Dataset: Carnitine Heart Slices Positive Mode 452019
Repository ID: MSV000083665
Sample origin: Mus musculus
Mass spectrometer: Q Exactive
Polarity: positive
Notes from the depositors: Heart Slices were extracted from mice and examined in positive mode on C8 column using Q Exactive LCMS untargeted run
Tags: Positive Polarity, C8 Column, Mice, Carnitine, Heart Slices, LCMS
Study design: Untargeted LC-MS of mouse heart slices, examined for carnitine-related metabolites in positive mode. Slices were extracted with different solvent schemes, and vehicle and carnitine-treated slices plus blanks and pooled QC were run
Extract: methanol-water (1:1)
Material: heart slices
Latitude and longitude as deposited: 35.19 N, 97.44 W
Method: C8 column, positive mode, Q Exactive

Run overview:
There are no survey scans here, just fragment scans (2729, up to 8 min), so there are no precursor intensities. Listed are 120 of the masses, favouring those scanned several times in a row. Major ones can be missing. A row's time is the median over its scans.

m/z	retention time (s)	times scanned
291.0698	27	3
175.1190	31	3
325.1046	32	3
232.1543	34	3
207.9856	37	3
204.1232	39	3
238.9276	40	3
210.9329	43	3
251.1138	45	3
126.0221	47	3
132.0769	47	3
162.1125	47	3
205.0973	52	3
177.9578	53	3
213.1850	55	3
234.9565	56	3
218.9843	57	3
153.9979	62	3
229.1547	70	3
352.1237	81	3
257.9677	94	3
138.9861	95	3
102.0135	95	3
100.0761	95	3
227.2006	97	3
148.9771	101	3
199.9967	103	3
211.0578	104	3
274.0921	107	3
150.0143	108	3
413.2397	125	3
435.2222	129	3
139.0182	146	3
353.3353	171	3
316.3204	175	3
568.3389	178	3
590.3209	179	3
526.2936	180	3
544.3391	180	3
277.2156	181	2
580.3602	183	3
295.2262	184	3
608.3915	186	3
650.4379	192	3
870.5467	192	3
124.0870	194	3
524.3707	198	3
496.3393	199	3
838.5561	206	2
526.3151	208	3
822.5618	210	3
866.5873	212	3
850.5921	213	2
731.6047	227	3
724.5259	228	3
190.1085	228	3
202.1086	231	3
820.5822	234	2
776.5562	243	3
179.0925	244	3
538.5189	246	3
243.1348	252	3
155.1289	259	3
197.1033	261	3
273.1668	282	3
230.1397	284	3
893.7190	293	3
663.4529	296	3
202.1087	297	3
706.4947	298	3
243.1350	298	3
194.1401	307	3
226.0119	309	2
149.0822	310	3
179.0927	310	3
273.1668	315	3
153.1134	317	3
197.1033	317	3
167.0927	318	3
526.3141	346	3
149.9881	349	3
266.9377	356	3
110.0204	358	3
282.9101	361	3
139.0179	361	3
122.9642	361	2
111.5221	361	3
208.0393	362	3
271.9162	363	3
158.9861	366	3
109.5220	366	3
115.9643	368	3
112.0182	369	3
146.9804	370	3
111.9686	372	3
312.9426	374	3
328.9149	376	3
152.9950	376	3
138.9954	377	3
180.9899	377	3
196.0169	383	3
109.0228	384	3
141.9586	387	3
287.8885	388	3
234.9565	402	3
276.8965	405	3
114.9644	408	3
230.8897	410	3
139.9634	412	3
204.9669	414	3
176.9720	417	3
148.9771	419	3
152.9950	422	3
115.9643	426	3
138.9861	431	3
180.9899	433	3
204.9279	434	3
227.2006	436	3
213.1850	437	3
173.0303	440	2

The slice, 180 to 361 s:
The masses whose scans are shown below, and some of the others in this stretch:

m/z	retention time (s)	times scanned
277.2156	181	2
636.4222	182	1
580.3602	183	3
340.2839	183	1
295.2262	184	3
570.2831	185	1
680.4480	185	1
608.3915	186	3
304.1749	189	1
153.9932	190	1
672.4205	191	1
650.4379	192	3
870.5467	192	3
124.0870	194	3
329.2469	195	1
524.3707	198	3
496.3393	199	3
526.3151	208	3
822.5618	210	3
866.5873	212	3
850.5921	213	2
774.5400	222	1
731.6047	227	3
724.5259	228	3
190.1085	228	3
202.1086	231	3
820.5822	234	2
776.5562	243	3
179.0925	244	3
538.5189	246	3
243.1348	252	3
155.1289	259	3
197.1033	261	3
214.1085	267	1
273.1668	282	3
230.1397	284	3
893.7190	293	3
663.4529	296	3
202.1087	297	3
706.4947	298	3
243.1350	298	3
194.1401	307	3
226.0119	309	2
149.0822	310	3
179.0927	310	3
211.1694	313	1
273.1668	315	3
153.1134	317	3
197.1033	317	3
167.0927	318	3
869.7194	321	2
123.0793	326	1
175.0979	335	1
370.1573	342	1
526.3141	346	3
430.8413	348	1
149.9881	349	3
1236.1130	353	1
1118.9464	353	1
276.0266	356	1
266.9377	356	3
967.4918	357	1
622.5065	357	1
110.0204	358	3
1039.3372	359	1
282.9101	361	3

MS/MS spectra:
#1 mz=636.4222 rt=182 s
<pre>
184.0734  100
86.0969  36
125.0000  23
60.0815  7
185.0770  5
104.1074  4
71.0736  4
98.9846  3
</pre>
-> Composition C32H63NO9P+; not identified further. Confidence 0.99. Likely class: Glycerophospholipids.
Assigned peaks: m/z 184.0734 C5H15NO4P+ | m/z 125.0000 C2H6O4P+ | m/z 86.0969 C5H12N+ | m/z 60.0815 C3H10N+

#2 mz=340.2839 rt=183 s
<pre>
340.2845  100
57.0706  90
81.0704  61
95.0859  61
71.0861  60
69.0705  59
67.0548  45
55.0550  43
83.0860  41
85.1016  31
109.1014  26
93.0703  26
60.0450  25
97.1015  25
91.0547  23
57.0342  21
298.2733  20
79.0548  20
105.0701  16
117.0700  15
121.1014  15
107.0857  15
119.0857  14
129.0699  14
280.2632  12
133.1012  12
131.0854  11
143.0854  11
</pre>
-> Composition C20H38NO3+; not identified further. Confidence 0.99.
Assigned peaks: m/z 340.2845 C20H38NO3+ precursor | m/z 280.2632 C18H34NO+ loss of C2H4O2 | m/z 143.0854 C11H11+ | m/z 133.1012 C10H13+ | m/z 131.0854 C10H11+ | m/z 129.0699 C10H9+ | m/z 121.1014 C9H13+ | m/z 119.0857 C9H11+ | m/z 117.0700 C9H9+ | m/z 109.1014 C8H13+ | m/z 107.0857 C8H11+ | m/z 105.0701 C8H9+ | m/z 97.1015 C7H13+ | m/z 95.0859 C7H11+ | m/z 93.0703 C7H9+ | m/z 91.0547 C7H7+ | m/z 85.1016 C6H13+ | m/z 83.0860 C6H11+ | m/z 81.0704 C6H9+ | m/z 79.0548 C6H7+ | m/z 71.0861 C5H11+ | m/z 69.0705 C5H9+ | m/z 67.0548 C5H7+ | m/z 60.0450 C2H6NO+ | m/z 57.0706 C4H9+ | m/z 57.0342 C3H5O+ | m/z 55.0550 C4H7+

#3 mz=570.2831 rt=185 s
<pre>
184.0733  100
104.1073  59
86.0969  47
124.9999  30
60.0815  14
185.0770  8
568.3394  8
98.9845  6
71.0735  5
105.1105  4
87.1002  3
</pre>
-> Tentatively the lipid LPS 22:6 (C28H44NO9P, [M+H]+). A better scan would help confirm this. Confidence 0.51.
Assigned peaks: m/z 184.0733 C5H15NO4P+ | m/z 124.9999 C2H6O4P+ | m/z 104.1073 C5H14NO+ | m/z 98.9845 H4O4P+ | m/z 86.0969 C5H12N+ | m/z 60.0815 C3H10N+

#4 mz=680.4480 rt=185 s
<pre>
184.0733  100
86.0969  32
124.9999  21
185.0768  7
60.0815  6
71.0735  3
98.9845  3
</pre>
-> Composition C34H67NO10P+; not identified further. Confidence 0.99.
Assigned peaks: m/z 184.0733 C5H15NO4P+ | m/z 124.9999 C2H6O4P+ | m/z 86.0969 C5H12N+ | m/z 60.0815 C3H10N+

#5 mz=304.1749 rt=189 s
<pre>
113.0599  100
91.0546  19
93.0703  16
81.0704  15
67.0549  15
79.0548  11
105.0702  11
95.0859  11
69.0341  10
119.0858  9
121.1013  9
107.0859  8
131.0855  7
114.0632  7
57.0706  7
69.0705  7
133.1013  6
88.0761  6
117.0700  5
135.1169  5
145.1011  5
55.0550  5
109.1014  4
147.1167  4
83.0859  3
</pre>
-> C14H26NO6+; most likely C14H22O6 as [M+NH4]+. No structure assigned. Confidence 0.97. Likely class: Carboxylic acids and derivatives.
Assigned peaks: m/z 145.1011 C11H13+ | m/z 135.1169 C10H15+ loss of C4H11NO6 | m/z 133.1013 C10H13+ | m/z 131.0855 C10H11+ | m/z 121.1013 C9H13+ loss of C5H13NO6 | m/z 119.0858 C9H11+ | m/z 117.0700 C9H9+ | m/z 113.0599 C6H9O2+ loss of C8H17NO4 | m/z 109.1014 C8H13+ loss of C6H13NO6 | m/z 107.0859 C8H11+ loss of C6H15NO6 | m/z 105.0702 C8H9+ | m/z 95.0859 C7H11+ | m/z 93.0703 C7H9+ | m/z 91.0546 C7H7+ | m/z 81.0704 C6H9+ | m/z 79.0548 C6H7+ | m/z 69.0705 C5H9+ | m/z 69.0341 C4H5O+ | m/z 67.0549 C5H7+ | m/z 57.0706 C4H9+ | m/z 55.0550 C4H7+
Ranked candidates for C14H22O6 [M+NH4]+: C=C(C)C(=O)OCCOCCOCCOC(=O)C(=C)C, p=58% | not listed, p=42%

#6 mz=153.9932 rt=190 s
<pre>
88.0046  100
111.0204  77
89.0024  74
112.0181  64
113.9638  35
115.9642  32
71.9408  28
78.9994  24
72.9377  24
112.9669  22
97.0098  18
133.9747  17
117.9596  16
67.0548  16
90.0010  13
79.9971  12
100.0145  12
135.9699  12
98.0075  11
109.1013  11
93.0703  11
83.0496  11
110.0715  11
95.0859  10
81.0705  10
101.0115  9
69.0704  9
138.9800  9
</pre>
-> No formula scored well. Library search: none.

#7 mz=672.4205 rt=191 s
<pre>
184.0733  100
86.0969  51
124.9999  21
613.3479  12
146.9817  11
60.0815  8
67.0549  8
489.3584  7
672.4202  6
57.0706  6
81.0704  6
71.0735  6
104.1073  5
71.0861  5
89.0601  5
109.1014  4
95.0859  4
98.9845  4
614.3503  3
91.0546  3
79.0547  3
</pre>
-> Best ion formula, uncertain: C33H64NNaO9P+. Confidence 0.63.
Assigned peaks: m/z 672.4202 C33H64NNaO9P+ precursor | m/z 613.3479 C30H55NaO9P+ loss of C3H9N | m/z 146.9817 C2H5NaO4P+ | m/z 109.1014 C8H13+ | m/z 104.1073 C5H14NO+ | m/z 95.0859 C7H11+ | m/z 86.0969 C5H12N+ | m/z 81.0704 C6H9+ | m/z 71.0861 C5H11+ | m/z 67.0549 C5H7+ | m/z 60.0815 C3H10N+ | m/z 57.0706 C4H9+

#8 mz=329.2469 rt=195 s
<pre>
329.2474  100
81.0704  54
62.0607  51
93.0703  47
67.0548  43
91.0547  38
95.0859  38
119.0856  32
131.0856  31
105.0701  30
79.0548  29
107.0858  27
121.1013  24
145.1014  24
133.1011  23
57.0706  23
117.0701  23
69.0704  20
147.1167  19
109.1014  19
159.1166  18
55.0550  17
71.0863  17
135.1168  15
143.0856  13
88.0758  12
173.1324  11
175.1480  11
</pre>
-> Composition C22H33O2+; not identified further. Confidence 1.00.
Assigned peaks: m/z 329.2474 C22H33O2+ precursor | m/z 175.1480 C13H19+ loss of C9H14O2 | m/z 173.1324 C13H17+ loss of C9H16O2 | m/z 159.1166 C12H15+ loss of C10H18O2 | m/z 147.1167 C11H15+ loss of C11H18O2 | m/z 145.1014 C11H13+ loss of C11H20O2 | m/z 143.0856 C11H11+ loss of C11H22O2 | m/z 135.1168 C10H15+ loss of C12H18O2 | m/z 133.1011 C10H13+ loss of C12H20O2 | m/z 131.0856 C10H11+ loss of C12H22O2 | m/z 121.1013 C9H13+ | m/z 119.0856 C9H11+ | m/z 117.0701 C9H9+ | m/z 109.1014 C8H13+ | m/z 107.0858 C8H11+ | m/z 105.0701 C8H9+ | m/z 95.0859 C7H11+ | m/z 93.0703 C7H9+ | m/z 91.0547 C7H7+ | m/z 81.0704 C6H9+ | m/z 79.0548 C6H7+ | m/z 71.0863 C5H11+ | m/z 69.0704 C5H9+ | m/z 67.0548 C5H7+ | m/z 57.0706 C4H9+ | m/z 55.0550 C4H7+

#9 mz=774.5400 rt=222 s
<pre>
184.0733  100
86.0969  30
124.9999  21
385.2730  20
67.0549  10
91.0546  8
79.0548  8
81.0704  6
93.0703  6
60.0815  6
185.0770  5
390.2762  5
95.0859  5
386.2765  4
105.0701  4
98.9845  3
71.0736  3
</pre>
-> Best ion formula, uncertain: C45H77NO7P+. Confidence 0.86. Likely class: Glycerophospholipids. A better scan would help confirm this.
Assigned peaks: m/z 390.2762 C20H41NO4P+ | m/z 184.0733 C5H15NO4P+ | m/z 124.9999 C2H6O4P+ | m/z 95.0859 C7H11+ | m/z 93.0703 C7H9+ | m/z 91.0546 C7H7+ | m/z 86.0969 C5H12N+ | m/z 81.0704 C6H9+ | m/z 79.0548 C6H7+ | m/z 67.0549 C5H7+ | m/z 60.0815 C3H10N+

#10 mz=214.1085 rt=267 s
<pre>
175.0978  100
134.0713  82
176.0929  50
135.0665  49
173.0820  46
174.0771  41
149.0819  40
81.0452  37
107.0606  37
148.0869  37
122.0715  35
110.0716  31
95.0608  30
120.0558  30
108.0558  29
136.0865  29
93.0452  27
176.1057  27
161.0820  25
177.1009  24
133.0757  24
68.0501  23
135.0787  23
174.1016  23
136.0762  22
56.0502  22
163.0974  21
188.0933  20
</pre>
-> Best ion formula, uncertain: C11H12N5+. The call may need more than this one scan. Confidence 0.84.
Assigned peaks: m/z 188.0933 C9H10N5+ loss of C2H2 | m/z 176.0929 C8H10N5+ loss of C3H2 | m/z 175.0978 C9H11N4+ loss of C2HN | m/z 174.0771 C8H8N5+ loss of C3H4 | m/z 173.0820 C9H9N4+ loss of C2H3N | m/z 161.0820 C8H9N4+ loss of C3H3N | m/z 149.0819 C7H9N4+ loss of C4H3N | m/z 148.0869 C8H10N3+ loss of C3H2N2 | m/z 136.0865 C7H10N3+ loss of C4H2N2 | m/z 135.0787 C7H9N3+• | m/z 135.0665 C6H7N4+ loss of C5H5N | m/z 134.0713 C7H8N3+ loss of C4H4N2 | m/z 133.0757 C8H9N2+ loss of C3H3N3 | m/z 122.0715 C6H8N3+ loss of C5H4N2 | m/z 120.0558 C6H6N3+ loss of C5H6N2 | m/z 110.0716 C5H8N3+ loss of C6H4N2 | m/z 108.0558 C5H6N3+ loss of C6H6N2 | m/z 107.0606 C6H7N2+ loss of C5H5N3 | m/z 95.0608 C5H7N2+ loss of C6H5N3 | m/z 93.0452 C5H5N2+ loss of C6H7N3 | m/z 81.0452 C4H5N2+ loss of C7H7N3 | m/z 68.0501 C4H6N+ loss of C7H6N4 | m/z 56.0502 C3H6N+ loss of C8H6N4

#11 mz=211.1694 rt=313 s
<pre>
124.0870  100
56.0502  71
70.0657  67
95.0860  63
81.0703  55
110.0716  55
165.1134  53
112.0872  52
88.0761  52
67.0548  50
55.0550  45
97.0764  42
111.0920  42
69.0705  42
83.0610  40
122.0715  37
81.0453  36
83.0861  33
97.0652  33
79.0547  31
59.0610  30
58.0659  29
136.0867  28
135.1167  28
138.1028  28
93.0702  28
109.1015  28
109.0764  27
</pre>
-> Fragments with one fitting formula: 138.1028 C7H12N3+, 135.1167 C10H15+, 109.1015 C8H13+, 97.0652 C6H9O+, 95.0860 C7H11+, 93.0702 C7H9+, 83.0861 C6H11+, 81.0703 C6H9+, 79.0547 C6H7+, 69.0705 C5H9+, 67.0548 C5H7+, 55.0550 C4H7+. No formula scored well. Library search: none.

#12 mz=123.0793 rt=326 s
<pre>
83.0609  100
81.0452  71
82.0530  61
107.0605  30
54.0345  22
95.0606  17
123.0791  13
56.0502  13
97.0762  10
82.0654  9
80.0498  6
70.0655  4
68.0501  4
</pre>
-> Fragments with one fitting formula: 107.0605 C6H7N2+, 95.0606 C5H7N2+, 83.0609 C4H7N2+, 82.0654 C5H8N+, 81.0452 C4H5N2+, 80.0498 C5H6N+, 56.0502 C3H6N+, 54.0345 C3H4N+. No formula scored well. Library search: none.

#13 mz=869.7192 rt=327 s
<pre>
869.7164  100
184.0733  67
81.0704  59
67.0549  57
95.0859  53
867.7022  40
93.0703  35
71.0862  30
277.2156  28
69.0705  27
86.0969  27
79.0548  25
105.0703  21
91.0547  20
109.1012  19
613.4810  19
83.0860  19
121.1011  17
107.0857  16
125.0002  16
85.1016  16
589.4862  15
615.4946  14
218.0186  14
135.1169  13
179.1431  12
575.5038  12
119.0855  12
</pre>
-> Fragments with one fitting formula: 135.1169 C10H15+, 121.1011 C9H13+, 119.0855 C9H11+, 109.1012 C8H13+, 107.0857 C8H11+, 105.0703 C8H9+, 95.0859 C7H11+, 93.0703 C7H9+, 91.0547 C7H7+, 86.0969 C5H12N+, 85.1016 C6H13+, 83.0860 C6H11+, 81.0704 C6H9+, 79.0548 C6H7+, 71.0862 C5H11+, 69.0705 C5H9+, 67.0549 C5H7+. No formula scored well. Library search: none.

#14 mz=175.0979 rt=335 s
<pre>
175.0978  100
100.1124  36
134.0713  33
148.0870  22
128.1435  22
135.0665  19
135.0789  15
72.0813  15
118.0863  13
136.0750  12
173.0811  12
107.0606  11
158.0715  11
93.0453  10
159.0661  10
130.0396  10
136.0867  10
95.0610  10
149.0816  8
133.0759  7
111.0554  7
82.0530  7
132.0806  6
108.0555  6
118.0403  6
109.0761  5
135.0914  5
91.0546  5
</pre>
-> Composition C9H11N4+; not identified further. Confidence 0.96.
Assigned peaks: m/z 175.0978 C9H11N4+ precursor | m/z 159.0661 C8H7N4+ loss of CH4 | m/z 158.0715 C9H8N3+ loss of NH3 | m/z 149.0816 C7H9N4+ loss of C2H2 | m/z 148.0870 C8H10N3+ loss of HCN | m/z 136.0867 C7H10N3+ loss of C2HN | m/z 136.0750 C6H8N4+• | m/z 135.0914 C8H11N2+ loss of CN2 | m/z 135.0789 C7H9N3+• | m/z 135.0665 C6H7N4+ loss of C3H4 | m/z 134.0713 C7H8N3+ loss of C2H3N | m/z 133.0759 C8H9N2+ loss of CH2N2 | m/z 130.0396 C7H4N3+ loss of C2H7N | m/z 118.0403 C6H4N3+ loss of C3H7N | m/z 109.0761 C6H9N2+ loss of C3H2N2 | m/z 108.0555 C5H6N3+ loss of C4H5N | m/z 107.0606 C6H7N2+ loss of C3H4N2 | m/z 95.0610 C5H7N2+ loss of C4H4N2 | m/z 93.0453 C5H5N2+ loss of C4H6N2 | m/z 91.0546 C7H7+ loss of C2H4N4

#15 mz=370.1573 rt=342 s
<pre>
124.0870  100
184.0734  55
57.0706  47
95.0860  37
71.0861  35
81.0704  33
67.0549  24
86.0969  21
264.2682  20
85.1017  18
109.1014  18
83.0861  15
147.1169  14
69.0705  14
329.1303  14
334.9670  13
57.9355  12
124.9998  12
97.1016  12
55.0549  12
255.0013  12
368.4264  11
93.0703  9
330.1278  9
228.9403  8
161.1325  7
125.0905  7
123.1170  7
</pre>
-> Fragments with one fitting formula: 161.1325 C12H17+, 147.1169 C11H15+, 124.0870 C6H10N3+, 123.1170 C9H15+, 109.1014 C8H13+, 97.1016 C7H13+, 95.0860 C7H11+, 93.0703 C7H9+, 86.0969 C5H12N+, 85.1017 C6H13+, 83.0861 C6H11+, 81.0704 C6H9+, 71.0861 C5H11+, 69.0705 C5H9+, 67.0549 C5H7+, 57.0706 C4H9+, 55.0549 C4H7+. No formula scored well. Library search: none.

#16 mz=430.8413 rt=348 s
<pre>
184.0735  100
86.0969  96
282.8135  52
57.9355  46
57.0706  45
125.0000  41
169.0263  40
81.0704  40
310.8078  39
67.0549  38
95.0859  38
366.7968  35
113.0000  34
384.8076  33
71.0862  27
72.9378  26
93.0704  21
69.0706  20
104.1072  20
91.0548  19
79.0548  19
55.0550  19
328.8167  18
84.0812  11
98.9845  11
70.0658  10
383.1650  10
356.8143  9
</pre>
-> Reads as inorganic or metal-containing ion. A better scan would help confirm this. Confidence 0.68.

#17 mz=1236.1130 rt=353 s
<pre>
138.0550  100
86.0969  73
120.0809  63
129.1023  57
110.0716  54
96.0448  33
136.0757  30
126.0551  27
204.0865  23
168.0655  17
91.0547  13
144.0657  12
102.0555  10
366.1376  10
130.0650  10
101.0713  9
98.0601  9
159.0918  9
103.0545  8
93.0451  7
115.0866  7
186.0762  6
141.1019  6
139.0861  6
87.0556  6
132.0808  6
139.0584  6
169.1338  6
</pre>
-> Fragments with one fitting formula: 159.0918 C10H11N2+, 144.0657 C6H10NO3+, 132.0808 C9H10N+, 130.0650 C9H8N+, 120.0809 C8H10N+, 115.0866 C5H11N2O+, 110.0716 C5H8N3+, 103.0545 C8H7+, 102.0555 C4H8NO2+, 101.0713 C4H9N2O+, 96.0448 C5H6NO+, 93.0451 C5H5N2+, 91.0547 C7H7+, 87.0556 C3H7N2O+, 86.0969 C5H12N+. No formula scored well. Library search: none.

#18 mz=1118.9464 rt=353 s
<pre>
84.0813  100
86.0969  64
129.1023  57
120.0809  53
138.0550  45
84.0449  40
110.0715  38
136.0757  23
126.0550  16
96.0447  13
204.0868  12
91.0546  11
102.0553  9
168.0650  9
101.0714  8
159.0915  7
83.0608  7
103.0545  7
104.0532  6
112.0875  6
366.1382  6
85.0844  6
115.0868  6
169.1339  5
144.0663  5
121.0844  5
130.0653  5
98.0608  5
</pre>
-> Fragments with one fitting formula: 169.1339 C9H17N2O+, 159.0915 C10H11N2+, 144.0663 C6H10NO3+, 130.0653 C9H8N+, 120.0809 C8H10N+, 115.0868 C5H11N2O+, 110.0715 C5H8N3+, 103.0545 C8H7+, 102.0553 C4H8NO2+, 101.0714 C4H9N2O+, 96.0447 C5H6NO+, 91.0546 C7H7+, 86.0969 C5H12N+, 84.0813 C5H10N+, 84.0449 C4H6NO+, 83.0608 C4H7N2+. No formula scored well. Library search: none.

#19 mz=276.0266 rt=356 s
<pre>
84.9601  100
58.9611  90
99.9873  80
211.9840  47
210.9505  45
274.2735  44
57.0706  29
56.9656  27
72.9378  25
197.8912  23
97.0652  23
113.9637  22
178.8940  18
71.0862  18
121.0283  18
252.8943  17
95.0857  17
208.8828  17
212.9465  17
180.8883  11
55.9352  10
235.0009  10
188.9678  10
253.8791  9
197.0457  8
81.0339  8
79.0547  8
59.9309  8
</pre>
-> Reads as inorganic or metal-containing ion. Confidence 0.80.

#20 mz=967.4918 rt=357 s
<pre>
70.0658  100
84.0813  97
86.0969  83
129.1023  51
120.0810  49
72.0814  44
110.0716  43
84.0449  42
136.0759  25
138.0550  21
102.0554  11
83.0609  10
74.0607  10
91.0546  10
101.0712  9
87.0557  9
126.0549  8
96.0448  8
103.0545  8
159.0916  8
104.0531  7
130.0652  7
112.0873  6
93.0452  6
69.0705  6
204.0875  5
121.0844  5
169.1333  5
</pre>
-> Fragments with one fitting formula: 159.0916 C10H11N2+, 130.0652 C9H8N+, 120.0810 C8H10N+, 112.0873 C5H10N3+, 110.0716 C5H8N3+, 103.0545 C8H7+, 102.0554 C4H8NO2+, 101.0712 C4H9N2O+, 96.0448 C5H6NO+, 93.0452 C5H5N2+, 91.0546 C7H7+, 87.0557 C3H7N2O+, 86.0969 C5H12N+, 84.0813 C5H10N+, 84.0449 C4H6NO+, 83.0609 C4H7N2+, 74.0607 C3H8NO+, 72.0814 C4H10N+, 70.0658 C4H8N+, 69.0705 C5H9+. No formula scored well. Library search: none.

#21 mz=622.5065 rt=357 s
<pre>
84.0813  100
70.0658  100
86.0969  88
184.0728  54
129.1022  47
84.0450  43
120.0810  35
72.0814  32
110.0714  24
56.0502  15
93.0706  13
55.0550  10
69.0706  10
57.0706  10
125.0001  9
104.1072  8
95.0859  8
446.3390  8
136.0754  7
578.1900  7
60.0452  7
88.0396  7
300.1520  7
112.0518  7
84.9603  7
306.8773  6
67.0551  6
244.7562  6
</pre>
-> Fragments with one fitting formula: 120.0810 C8H10N+, 110.0714 C5H8N3+, 104.1072 C5H14NO+, 95.0859 C7H11+, 93.0706 C7H9+, 88.0396 C3H6NO2+, 86.0969 C5H12N+, 84.0813 C5H10N+, 84.0450 C4H6NO+, 72.0814 C4H10N+, 70.0658 C4H8N+, 69.0706 C5H9+, 67.0551 C5H7+, 60.0452 C2H6NO+, 57.0706 C4H9+, 56.0502 C3H6N+, 55.0550 C4H7+. No formula scored well. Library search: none.

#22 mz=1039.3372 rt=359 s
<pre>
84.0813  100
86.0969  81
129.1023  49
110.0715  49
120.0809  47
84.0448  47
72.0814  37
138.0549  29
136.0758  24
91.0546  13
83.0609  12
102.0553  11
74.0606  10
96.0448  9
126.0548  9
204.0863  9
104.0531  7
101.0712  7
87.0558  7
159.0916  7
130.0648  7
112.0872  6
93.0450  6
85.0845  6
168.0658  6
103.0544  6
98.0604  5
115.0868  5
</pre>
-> Fragments with one fitting formula: 159.0916 C10H11N2+, 130.0648 C9H8N+, 120.0809 C8H10N+, 115.0868 C5H11N2O+, 112.0872 C5H10N3+, 110.0715 C5H8N3+, 103.0544 C8H7+, 102.0553 C4H8NO2+, 101.0712 C4H9N2O+, 98.0604 C5H8NO+, 96.0448 C5H6NO+, 93.0450 C5H5N2+, 91.0546 C7H7+, 87.0558 C3H7N2O+, 86.0969 C5H12N+, 84.0813 C5H10N+, 84.0448 C4H6NO+, 83.0609 C4H7N2+, 74.0606 C3H8NO+, 72.0814 C4H10N+. No formula scored well. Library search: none.

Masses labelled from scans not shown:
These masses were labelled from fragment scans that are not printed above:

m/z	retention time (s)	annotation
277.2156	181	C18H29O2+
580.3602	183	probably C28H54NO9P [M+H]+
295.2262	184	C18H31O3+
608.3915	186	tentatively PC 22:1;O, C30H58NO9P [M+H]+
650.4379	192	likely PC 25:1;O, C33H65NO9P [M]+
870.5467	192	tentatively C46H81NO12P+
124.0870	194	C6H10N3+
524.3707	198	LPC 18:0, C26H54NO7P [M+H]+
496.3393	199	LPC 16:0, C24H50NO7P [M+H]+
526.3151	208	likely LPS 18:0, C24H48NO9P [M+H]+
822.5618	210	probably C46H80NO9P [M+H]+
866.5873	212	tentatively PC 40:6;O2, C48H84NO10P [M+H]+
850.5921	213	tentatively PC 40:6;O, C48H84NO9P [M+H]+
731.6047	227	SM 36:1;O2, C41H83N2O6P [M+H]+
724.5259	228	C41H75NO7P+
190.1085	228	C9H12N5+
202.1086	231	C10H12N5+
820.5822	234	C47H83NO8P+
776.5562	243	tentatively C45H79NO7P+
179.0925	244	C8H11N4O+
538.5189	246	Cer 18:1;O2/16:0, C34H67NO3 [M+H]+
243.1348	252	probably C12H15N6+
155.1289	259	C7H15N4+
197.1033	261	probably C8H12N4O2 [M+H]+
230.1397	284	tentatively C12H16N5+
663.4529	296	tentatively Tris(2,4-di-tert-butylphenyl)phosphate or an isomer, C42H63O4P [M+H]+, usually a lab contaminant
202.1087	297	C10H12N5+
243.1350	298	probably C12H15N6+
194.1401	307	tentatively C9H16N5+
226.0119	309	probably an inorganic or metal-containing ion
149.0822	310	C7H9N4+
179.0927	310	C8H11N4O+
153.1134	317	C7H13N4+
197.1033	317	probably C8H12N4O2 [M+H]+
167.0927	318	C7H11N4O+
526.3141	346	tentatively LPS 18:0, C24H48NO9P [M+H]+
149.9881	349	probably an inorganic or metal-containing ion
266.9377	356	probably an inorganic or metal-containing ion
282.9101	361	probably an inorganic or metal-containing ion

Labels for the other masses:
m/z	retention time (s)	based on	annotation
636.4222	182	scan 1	C32H63NO9P+
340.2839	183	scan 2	C20H38NO3+
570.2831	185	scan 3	tentatively LPS 22:6, C28H44NO9P [M+H]+
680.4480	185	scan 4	C34H67NO10P+
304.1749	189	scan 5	probably C14H22O6 [M+NH4]+
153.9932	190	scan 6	unlabelled
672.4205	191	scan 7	tentatively C33H64NNaO9P+
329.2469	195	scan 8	C22H33O2+
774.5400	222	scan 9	tentatively C45H77NO7P+
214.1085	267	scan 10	tentatively C11H12N5+
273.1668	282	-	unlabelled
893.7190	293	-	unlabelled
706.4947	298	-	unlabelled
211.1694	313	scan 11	unlabelled
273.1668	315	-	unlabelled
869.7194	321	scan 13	unlabelled
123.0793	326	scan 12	unlabelled
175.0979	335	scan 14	C9H11N4+
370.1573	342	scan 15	unlabelled
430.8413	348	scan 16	probably an inorganic or metal-containing ion
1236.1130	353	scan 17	unlabelled
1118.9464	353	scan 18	unlabelled
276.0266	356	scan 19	probably an inorganic or metal-containing ion
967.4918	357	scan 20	unlabelled
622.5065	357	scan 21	unlabelled
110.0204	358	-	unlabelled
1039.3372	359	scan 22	unlabelled